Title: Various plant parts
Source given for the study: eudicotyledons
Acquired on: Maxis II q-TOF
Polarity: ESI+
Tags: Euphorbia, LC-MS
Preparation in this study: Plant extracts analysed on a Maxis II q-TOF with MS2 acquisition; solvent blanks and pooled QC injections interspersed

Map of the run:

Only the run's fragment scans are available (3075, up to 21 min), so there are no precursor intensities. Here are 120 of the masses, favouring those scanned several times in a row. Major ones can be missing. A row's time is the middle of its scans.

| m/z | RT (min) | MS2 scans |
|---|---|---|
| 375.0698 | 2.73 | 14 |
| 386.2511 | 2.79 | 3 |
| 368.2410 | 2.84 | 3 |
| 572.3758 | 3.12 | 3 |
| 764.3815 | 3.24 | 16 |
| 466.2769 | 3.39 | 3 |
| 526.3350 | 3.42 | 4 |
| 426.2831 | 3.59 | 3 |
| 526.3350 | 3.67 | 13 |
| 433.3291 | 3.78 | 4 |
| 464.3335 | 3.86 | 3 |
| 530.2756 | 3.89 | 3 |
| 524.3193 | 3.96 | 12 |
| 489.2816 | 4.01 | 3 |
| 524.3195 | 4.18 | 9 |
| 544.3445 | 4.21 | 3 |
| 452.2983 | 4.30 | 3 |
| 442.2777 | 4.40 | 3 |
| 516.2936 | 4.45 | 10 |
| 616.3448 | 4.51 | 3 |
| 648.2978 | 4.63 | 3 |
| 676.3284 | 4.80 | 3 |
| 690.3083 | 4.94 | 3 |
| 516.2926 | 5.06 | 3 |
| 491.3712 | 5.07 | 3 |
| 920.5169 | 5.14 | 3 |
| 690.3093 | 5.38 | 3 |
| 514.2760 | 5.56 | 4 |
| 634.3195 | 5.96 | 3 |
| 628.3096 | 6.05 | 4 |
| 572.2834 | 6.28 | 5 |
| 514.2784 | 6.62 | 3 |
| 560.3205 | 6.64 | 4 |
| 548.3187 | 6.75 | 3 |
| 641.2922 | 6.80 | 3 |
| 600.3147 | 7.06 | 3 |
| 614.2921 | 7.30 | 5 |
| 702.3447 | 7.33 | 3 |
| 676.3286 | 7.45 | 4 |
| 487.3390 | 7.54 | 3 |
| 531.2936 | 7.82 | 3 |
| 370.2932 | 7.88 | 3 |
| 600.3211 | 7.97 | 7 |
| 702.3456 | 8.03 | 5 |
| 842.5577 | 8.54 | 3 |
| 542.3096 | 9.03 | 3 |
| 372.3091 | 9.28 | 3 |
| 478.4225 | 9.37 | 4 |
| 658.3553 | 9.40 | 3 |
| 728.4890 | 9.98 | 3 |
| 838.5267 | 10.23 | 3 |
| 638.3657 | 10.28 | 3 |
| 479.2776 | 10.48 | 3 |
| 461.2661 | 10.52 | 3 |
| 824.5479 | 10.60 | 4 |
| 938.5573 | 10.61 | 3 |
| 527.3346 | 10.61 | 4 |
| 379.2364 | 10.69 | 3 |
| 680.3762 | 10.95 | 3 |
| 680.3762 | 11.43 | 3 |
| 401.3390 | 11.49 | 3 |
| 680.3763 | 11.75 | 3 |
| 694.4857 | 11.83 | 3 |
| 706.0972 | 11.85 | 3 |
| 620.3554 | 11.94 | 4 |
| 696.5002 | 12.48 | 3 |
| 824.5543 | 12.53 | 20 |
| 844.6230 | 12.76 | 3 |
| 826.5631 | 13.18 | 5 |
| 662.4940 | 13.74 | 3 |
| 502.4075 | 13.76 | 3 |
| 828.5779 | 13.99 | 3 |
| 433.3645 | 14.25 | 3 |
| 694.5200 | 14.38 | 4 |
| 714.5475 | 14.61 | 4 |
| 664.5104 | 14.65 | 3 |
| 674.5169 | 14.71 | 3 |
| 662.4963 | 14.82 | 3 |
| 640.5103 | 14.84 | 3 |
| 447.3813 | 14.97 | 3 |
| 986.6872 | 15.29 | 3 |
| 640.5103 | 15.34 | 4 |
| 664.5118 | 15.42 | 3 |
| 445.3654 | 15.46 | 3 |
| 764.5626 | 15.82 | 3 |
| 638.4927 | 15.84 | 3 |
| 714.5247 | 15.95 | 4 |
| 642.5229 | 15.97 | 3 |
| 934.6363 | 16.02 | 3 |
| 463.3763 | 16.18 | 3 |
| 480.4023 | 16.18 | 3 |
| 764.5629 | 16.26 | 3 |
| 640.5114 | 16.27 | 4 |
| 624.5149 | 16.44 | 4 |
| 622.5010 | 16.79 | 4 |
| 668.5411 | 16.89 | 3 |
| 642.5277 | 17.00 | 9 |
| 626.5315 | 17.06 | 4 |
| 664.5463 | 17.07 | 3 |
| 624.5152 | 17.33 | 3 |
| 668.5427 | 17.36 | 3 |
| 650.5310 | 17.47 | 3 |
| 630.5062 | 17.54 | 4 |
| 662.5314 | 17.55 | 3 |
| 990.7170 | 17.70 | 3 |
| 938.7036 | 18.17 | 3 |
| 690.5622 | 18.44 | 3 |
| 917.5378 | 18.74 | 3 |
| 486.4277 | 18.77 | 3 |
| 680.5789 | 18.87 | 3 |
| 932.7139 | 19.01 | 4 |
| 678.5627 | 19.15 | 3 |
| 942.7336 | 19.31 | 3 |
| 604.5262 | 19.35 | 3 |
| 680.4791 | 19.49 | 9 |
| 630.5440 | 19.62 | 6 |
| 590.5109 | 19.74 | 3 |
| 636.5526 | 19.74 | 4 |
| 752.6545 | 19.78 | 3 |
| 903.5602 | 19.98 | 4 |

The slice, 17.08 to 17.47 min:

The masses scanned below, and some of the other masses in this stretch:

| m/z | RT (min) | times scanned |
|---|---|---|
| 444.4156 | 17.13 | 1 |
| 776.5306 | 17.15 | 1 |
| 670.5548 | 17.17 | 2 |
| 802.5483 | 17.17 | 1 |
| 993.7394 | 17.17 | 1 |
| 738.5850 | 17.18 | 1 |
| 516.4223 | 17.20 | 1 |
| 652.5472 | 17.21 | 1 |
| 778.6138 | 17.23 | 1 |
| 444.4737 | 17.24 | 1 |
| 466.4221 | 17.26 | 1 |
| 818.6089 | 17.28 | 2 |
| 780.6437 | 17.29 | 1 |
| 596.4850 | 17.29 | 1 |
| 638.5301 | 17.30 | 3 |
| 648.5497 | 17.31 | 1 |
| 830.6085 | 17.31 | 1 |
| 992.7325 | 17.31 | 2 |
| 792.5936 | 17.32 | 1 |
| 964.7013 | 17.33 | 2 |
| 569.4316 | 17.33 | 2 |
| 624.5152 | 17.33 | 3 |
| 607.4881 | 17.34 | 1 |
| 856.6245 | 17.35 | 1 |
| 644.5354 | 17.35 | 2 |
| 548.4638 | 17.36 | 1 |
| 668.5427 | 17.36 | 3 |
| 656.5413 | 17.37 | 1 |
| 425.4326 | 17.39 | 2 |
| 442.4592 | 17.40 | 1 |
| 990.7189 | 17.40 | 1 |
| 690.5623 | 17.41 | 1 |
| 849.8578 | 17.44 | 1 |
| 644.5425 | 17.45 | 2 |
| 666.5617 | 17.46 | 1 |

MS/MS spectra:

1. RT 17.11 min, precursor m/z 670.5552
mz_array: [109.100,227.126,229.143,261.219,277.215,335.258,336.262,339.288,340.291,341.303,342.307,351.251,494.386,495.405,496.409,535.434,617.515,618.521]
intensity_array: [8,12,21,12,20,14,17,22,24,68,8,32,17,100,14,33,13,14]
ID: Best ion formula, uncertain: C39H76NO7+.
Peak formulas, by exact mass: 618.521 C39H70O5+•; 617.515 C39H69O5+ loss of 2 H2O + NH3; 495.405 C30H55O5+ loss of C9H21NO2; 351.251 C21H35O4+; 341.303 C21H41O3+; 339.288 C21H39O3+; 335.258 C21H35O3+; 277.215 C18H29O2+; 261.219 C18H29O+; 229.143 C12H21O4+; 227.126 C12H19O4+; 109.100 C8H13+

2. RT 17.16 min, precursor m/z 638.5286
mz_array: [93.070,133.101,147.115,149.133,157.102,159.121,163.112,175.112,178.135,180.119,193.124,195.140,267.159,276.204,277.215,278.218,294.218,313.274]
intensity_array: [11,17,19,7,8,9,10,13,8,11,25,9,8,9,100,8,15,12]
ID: Best ion formula, uncertain: C38H72NO6+.
Peak formulas, by exact mass: 313.274 C19H37O3+; 294.218 C18H30O3+•; 277.215 C18H29O2+; 267.159 C15H23O4+; 175.112 C12H15O+; 163.112 C11H15O+; 149.133 C11H17+; 93.070 C7H9+

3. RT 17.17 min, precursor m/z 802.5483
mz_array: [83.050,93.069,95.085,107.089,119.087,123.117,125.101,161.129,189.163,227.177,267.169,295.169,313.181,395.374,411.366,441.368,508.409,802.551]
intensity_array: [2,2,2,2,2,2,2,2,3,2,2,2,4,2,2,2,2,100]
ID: Low-mass fragments fit 123.117 C9H15+, 95.085 C7H11+, 93.069 C7H9+.

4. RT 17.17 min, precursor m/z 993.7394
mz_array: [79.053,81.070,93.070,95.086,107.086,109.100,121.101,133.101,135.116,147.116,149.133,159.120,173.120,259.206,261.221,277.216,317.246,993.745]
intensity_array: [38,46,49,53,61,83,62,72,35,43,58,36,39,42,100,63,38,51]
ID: Low-mass fragments fit 149.133 C11H17+, 109.100 C8H13+, 107.086 C8H11+, 95.086 C7H11+, 93.070 C7H9+, 81.070 C6H9+, 79.053 C6H7+.

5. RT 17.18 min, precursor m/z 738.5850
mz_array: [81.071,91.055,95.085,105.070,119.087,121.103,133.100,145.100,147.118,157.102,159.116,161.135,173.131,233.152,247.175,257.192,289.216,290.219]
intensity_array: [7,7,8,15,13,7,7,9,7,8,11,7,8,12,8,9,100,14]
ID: Low-mass fragments fit 157.102 C12H13+, 105.070 C8H9+, 95.085 C7H11+, 91.055 C7H7+.

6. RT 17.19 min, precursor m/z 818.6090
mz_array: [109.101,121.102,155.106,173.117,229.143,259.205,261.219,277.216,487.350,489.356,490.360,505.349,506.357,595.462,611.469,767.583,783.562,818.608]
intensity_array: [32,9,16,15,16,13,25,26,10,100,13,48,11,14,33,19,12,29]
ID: Low-mass fragments fit 109.101 C8H13+.

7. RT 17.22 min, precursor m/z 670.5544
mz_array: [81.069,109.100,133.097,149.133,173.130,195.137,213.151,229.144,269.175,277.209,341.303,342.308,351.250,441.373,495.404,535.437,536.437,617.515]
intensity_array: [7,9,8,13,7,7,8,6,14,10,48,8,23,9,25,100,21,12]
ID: Best ion formula, uncertain: C39H76NO7+. This scan alone may not settle the call.
Peak formulas, by exact mass: 617.515 C39H69O5+ loss of 2 H2O + NH3; 495.404 C30H55O5+ loss of C9H21NO2; 351.250 C21H35O4+; 341.303 C21H41O3+; 269.175 C15H25O4+; 229.144 C12H21O4+; 195.137 C12H19O2+; 149.133 C11H17+; 109.100 C8H13+; 81.069 C6H9+

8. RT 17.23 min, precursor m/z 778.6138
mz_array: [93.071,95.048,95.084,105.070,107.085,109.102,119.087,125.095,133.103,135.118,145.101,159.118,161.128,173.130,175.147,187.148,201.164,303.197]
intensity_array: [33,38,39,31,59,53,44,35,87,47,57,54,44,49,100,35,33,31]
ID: Best ion formula, uncertain: C46H84NO8+.
Peak formulas, by exact mass: 303.197 C22H25N+•; 201.164 C15H21+; 187.148 C14H19+; 175.147 C13H19+; 125.095 C8H13O+; 109.102 C8H13+; 107.085 C8H11+; 105.070 C8H9+; 95.084 C7H11+; 95.048 C6H7O+; 93.071 C7H9+

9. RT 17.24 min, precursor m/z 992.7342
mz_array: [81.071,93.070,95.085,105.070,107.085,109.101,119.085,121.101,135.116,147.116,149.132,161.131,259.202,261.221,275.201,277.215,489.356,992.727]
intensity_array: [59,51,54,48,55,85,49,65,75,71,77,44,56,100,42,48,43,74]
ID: Low-mass fragments fit 149.132 C11H17+, 119.085 C9H11+, 109.101 C8H13+, 107.085 C8H11+, 105.070 C8H9+, 95.085 C7H11+, 93.070 C7H9+.

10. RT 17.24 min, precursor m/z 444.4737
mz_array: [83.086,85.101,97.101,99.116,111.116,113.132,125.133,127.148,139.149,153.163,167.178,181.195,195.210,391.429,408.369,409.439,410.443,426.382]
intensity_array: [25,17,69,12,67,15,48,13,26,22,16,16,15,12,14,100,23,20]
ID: Ion C28H62NO2+, likely [M+NH4]+ of C28H58O2; structure open. Class: Fatty Acyls.
Peak formulas, by exact mass: 409.439 C28H57O+ loss of H2O + NH3; 391.429 C28H55+ loss of 2 H2O + NH3; 195.210 C14H27+; 181.195 C13H25+; 167.178 C12H23+; 153.163 C11H21+; 127.148 C9H19+; 125.133 C9H17+; 113.132 C8H17+; 111.116 C8H15+; 99.116 C7H15+; 97.101 C7H13+; 85.101 C6H13+; 83.086 C6H11+

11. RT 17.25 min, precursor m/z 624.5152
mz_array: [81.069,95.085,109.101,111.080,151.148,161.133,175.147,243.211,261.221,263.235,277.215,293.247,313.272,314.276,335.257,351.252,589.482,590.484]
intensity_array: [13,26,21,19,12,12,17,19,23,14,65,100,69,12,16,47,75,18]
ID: Best ion formula, uncertain: C37H70NO6+. This scan alone may not settle the call.
Peak formulas, by exact mass: 589.482 C37H65O5+ loss of H2O + NH3; 351.252 C21H35O4+; 335.257 C21H35O3+; 313.272 C19H37O3+; 293.247 C19H33O2+; 277.215 C18H29O2+; 263.235 C18H31O+; 261.221 C18H29O+; 243.211 C18H27+; 175.147 C13H19+; 151.148 C11H19+; 111.080 C7H11O+; 109.101 C8H13+; 95.085 C7H11+; 81.069 C6H9+

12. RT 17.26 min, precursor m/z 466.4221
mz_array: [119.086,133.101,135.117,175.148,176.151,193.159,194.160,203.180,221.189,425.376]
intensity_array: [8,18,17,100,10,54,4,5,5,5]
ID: Ion C29H56NO3+, likely [M+NH4]+ of C29H52O3; structure open.
Candidates for C29H52O3 [M+NH4]+, with the chance of each: 11% CCCCCCCCCCCCCCCC(=O)OC1CC(C)=C(CCC(C)=O)C(C)(C)C1 (in silico); 89% not listed
Peak formulas, by exact mass: 221.189 C15H25O+; 203.180 C15H23+; 193.159 C13H21O+; 175.148 C13H19+; 119.086 C9H11+

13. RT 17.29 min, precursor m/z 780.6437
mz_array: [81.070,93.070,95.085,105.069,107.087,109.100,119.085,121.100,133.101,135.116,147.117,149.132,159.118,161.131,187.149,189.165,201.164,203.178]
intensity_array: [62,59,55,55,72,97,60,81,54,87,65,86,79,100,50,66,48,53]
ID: Ion C50H86NO5+, likely [M+NH4]+ of C50H82O5; structure open. This scan alone may not settle the call.
Peak formulas, by exact mass: 203.178 C15H23+; 201.164 C15H21+; 149.132 C11H17+; 119.085 C9H11+; 105.069 C8H9+; 95.085 C7H11+; 93.070 C7H9+; 81.070 C6H9+

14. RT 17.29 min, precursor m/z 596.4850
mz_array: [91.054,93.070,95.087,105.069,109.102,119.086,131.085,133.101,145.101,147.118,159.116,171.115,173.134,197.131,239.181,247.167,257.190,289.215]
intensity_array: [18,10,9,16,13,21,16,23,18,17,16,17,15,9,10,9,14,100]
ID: Ion C35H66NO6+, likely [M+NH4]+ of C35H62O6; structure open.
Peak formulas, by exact mass: 289.215 C19H29O2+; 257.190 C18H25O+; 247.167 C16H23O2+; 197.131 C15H17+; 131.085 C10H11+; 119.086 C9H11+; 105.069 C8H9+; 93.070 C7H9+; 91.054 C7H7+

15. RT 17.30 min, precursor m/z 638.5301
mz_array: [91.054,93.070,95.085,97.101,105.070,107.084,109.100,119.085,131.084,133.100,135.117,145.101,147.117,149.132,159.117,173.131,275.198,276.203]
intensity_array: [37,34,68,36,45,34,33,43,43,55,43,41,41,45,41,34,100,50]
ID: Best ion formula, uncertain: C38H72NO6+.
Peak formulas, by exact mass: 275.198 C18H27O2+; 149.132 C11H17+; 131.084 C10H11+; 119.085 C9H11+; 109.100 C8H13+; 107.084 C8H11+; 105.070 C8H9+; 97.101 C7H13+; 95.085 C7H11+; 93.070 C7H9+; 91.054 C7H7+

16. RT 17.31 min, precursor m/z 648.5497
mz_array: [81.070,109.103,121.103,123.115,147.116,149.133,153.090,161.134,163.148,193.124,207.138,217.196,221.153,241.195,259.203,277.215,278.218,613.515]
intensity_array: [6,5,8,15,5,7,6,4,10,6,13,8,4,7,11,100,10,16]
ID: Best ion formula, uncertain: C40H74NO5+.
Peak formulas, by exact mass: 613.515 C40H69O4+ loss of H2O + NH3; 277.215 C18H29O2+; 241.195 C18H25+; 221.153 C14H21O2+; 217.196 C16H25+; 207.138 C13H19O2+; 163.148 C12H19+; 153.090 C9H13O2+; 149.133 C11H17+; 81.070 C6H9+

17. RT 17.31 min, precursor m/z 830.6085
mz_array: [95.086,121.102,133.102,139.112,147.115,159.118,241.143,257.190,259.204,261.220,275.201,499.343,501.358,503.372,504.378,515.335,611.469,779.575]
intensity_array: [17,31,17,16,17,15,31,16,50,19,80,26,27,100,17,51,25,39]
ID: Low-mass fragments fit 139.112 C9H15O+, 95.086 C7H11+.

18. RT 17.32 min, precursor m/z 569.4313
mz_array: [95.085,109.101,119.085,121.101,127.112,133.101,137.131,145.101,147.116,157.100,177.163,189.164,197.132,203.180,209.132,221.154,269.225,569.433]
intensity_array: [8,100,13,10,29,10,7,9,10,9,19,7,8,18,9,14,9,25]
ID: Ion C40H57O2+, likely [M+H]+ of C40H56O2; structure open. Class: Prenol lipids.
Peak formulas, by exact mass: 569.433 C40H57O2+ precursor; 269.225 C20H29+; 221.154 C14H21O2+; 209.132 C16H17+; 203.180 C15H23+; 197.132 C15H17+; 189.164 C14H21+; 177.163 C13H21+; 157.100 C12H13+; 137.131 C10H17+; 127.112 C8H15O+; 119.085 C9H11+; 109.101 C8H13+; 95.085 C7H11+

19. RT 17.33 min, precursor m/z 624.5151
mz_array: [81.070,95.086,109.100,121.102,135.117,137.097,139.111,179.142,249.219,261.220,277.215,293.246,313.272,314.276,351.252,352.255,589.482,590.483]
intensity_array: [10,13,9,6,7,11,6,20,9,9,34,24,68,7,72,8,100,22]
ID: Ion C37H70NO6+, likely [M+NH4]+ of C37H66O6; structure open. Class: Glycerolipids.
Peak formulas, by exact mass: 589.482 C37H65O5+ loss of H2O + NH3; 351.252 C21H35O4+; 313.272 C19H37O3+; 293.246 C19H33O2+; 277.215 C18H29O2+; 261.220 C18H29O+; 179.142 C12H19O+; 139.111 C9H15O+; 109.100 C8H13+; 95.086 C7H11+; 81.070 C6H9+

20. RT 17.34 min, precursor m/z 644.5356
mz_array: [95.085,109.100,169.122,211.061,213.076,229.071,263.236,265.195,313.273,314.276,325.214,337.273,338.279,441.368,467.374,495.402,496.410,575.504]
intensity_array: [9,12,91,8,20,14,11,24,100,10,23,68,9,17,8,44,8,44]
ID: Best ion formula, uncertain: C42H71NNaO2+. Another ion of the same compound would help confirm this.
Peak formulas, by exact mass: 495.402 C31H54NNaO2+•; 441.368 C28H50NaO2+; 265.195 C20H25+; 263.236 C18H31O+; 213.076 C11H12NNaO2+•; 169.122 C10H17O2+; 109.100 C8H13+; 95.085 C7H11+

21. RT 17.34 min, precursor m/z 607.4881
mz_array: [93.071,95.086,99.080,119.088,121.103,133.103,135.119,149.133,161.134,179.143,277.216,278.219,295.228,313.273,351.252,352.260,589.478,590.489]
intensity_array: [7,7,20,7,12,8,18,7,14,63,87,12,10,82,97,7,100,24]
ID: Comes out with scan 19, and together they fit one molecule, C37H66O6, as [M+NH4]+ there and [M+H]+ here. The ion is then C37H67O6+.
Peak formulas, by exact mass: 590.489 C37H66O5+•; 589.478 C37H65O5+ loss of H2O; 351.252 C21H35O4+; 313.273 C19H37O3+; 295.228 C18H31O3+; 277.216 C18H29O2+; 179.143 C12H19O+; 149.133 C11H17+; 99.080 C6H11O+

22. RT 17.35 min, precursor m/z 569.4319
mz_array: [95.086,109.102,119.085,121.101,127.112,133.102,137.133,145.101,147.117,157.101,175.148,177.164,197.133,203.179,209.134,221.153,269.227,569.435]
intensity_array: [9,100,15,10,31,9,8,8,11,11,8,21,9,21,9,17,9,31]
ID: Ion C40H57O2+, likely [M+H]+ of C40H56O2; structure open. Class: Prenol lipids.
Peak formulas, by exact mass: 569.435 C40H57O2+ precursor; 269.227 C20H29+; 221.153 C14H21O2+; 203.179 C15H23+; 197.133 C15H17+; 177.164 C13H21+; 175.148 C13H19+; 157.101 C12H13+; 137.133 C10H17+; 127.112 C8H15O+; 119.085 C9H11+; 109.102 C8H13+; 95.086 C7H11+

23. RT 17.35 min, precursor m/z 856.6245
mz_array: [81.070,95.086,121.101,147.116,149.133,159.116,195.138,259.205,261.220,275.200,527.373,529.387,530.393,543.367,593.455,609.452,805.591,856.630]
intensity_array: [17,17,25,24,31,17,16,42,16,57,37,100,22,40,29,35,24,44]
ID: Low-mass fragments fit 149.133 C11H17+, 95.086 C7H11+, 81.070 C6H9+.

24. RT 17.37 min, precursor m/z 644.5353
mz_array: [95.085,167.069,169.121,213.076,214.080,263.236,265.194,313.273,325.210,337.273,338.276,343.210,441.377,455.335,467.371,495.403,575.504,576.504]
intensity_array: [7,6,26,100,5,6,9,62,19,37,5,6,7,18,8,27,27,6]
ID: Best ion formula, uncertain: C42H71NNaO2+. Another ion of the same compound would help confirm this.
Peak formulas, by exact mass: 337.273 C22H36NNa+•; 265.194 C20H25+; 263.236 C18H31O+; 213.076 C11H12NNaO2+•; 169.121 C10H17O2+; 95.085 C7H11+

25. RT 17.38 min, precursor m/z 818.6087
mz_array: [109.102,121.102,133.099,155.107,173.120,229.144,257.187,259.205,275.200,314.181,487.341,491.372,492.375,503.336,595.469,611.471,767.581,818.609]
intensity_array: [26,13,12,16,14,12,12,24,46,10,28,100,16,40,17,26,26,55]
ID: Low-mass fragments fit 155.107 C9H15O2+.

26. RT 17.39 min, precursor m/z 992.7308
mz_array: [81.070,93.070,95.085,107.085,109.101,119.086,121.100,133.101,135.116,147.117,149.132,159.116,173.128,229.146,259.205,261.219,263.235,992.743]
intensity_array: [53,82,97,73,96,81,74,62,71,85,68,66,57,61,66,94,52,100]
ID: Best ion formula, uncertain: C57H102NO12+.
Peak formulas, by exact mass: 992.743 C57H102NO12+ precursor; 263.235 C18H31O+; 261.219 C18H29O+; 259.205 C18H27O+; 229.146 C15H19NO+•; 149.132 C11H17+; 119.086 C9H11+; 109.101 C8H13+; 107.085 C8H11+; 95.085 C7H11+; 93.070 C7H9+; 81.070 C6H9+

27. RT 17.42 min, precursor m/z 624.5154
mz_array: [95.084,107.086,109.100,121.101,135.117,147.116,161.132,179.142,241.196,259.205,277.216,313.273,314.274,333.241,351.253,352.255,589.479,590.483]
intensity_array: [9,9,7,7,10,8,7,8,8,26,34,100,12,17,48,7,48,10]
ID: Ion C37H70NO6+, likely [M+NH4]+ of C37H66O6; structure open. Class: Glycerolipids.
Peak formulas, by exact mass: 589.479 C37H65O5+ loss of H2O + NH3; 351.253 C21H35O4+; 333.241 C21H33O3+; 313.273 C19H37O3+; 277.216 C18H29O2+; 259.205 C18H27O+; 179.142 C12H19O+; 109.100 C8H13+; 107.086 C8H11+

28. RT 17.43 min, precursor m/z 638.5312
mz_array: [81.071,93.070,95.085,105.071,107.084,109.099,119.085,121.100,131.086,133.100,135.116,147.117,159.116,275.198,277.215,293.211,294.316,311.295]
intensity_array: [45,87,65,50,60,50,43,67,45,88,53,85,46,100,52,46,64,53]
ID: Composition C38H72NO6+; not identified further. Class: Glycerolipids.
Peak formulas, by exact mass: 311.295 C20H39O2+; 294.316 C20H40N+; 293.211 C18H29O3+; 277.215 C18H29O2+; 131.086 C10H11+; 119.085 C9H11+; 95.085 C7H11+; 93.070 C7H9+; 81.071 C6H9+

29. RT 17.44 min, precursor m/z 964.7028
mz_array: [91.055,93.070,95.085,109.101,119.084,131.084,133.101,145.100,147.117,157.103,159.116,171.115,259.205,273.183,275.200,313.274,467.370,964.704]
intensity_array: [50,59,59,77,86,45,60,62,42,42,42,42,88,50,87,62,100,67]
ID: Low-mass fragments fit 119.084 C9H11+, 109.101 C8H13+, 95.085 C7H11+, 93.070 C7H9+, 91.055 C7H7+. Commonly read as 91.055 (benzyl or tropylium), though other structures fit.

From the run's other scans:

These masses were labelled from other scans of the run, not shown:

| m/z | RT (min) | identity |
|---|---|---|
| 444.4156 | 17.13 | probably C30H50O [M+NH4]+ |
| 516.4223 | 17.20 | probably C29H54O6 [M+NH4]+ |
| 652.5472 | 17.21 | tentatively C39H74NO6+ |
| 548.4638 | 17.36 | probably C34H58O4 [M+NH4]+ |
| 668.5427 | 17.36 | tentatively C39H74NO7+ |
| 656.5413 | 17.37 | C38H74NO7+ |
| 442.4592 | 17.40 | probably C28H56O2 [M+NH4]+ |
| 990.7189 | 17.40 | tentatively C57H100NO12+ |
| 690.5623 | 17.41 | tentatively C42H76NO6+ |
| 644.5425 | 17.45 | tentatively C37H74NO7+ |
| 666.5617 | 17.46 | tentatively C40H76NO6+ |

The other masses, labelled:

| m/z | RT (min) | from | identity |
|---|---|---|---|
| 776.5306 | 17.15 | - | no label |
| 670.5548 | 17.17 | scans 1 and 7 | tentatively C39H76NO7+ |
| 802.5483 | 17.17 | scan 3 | no label |
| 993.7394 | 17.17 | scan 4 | no label |
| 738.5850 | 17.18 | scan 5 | no label |
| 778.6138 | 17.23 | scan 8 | tentatively C46H84NO8+ |
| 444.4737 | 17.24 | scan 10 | probably C28H58O2 [M+NH4]+ |
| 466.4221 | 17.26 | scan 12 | probably C29H52O3 [M+NH4]+ |
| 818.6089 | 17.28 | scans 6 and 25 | no label |
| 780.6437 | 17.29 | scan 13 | probably C50H82O5 [M+NH4]+ |
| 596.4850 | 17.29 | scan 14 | probably C35H62O6 [M+NH4]+ |
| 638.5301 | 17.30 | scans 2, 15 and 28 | tentatively C38H72NO6+ |
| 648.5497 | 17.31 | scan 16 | tentatively C40H74NO5+ |
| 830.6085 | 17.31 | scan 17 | no label |
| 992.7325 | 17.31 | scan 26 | tentatively C57H102NO12+ |
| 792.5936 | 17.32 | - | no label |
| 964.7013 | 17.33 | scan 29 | no label |
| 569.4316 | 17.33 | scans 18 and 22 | probably C40H56O2 [M+H]+ |
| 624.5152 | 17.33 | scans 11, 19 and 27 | probably C37H66O6 [M+NH4]+ |
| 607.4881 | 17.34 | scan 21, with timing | probably [M+H]+ of the molecule that gives 624.5152 (C37H66O6) |
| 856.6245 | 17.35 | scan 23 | no label |
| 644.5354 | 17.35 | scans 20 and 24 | tentatively C42H71NNaO2+ |
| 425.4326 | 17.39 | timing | probably [M+H]+ of the molecule that gives 442.4592 (C28H56O2) |
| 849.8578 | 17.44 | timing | probably [2M+H]+ of the molecule that gives 442.4592 (C28H56O2) |

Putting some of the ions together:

- At 17.33 min, 2 masses probably come from one molecule, C37H66O6: 624.5152 [M+NH4]+ and 607.4881 [M+H]+.
- At 17.40 min, 3 masses probably come from one molecule, C28H56O2: 442.4592 [M+NH4]+, 425.4326 [M+H]+ and 849.8578 [2M+H]+.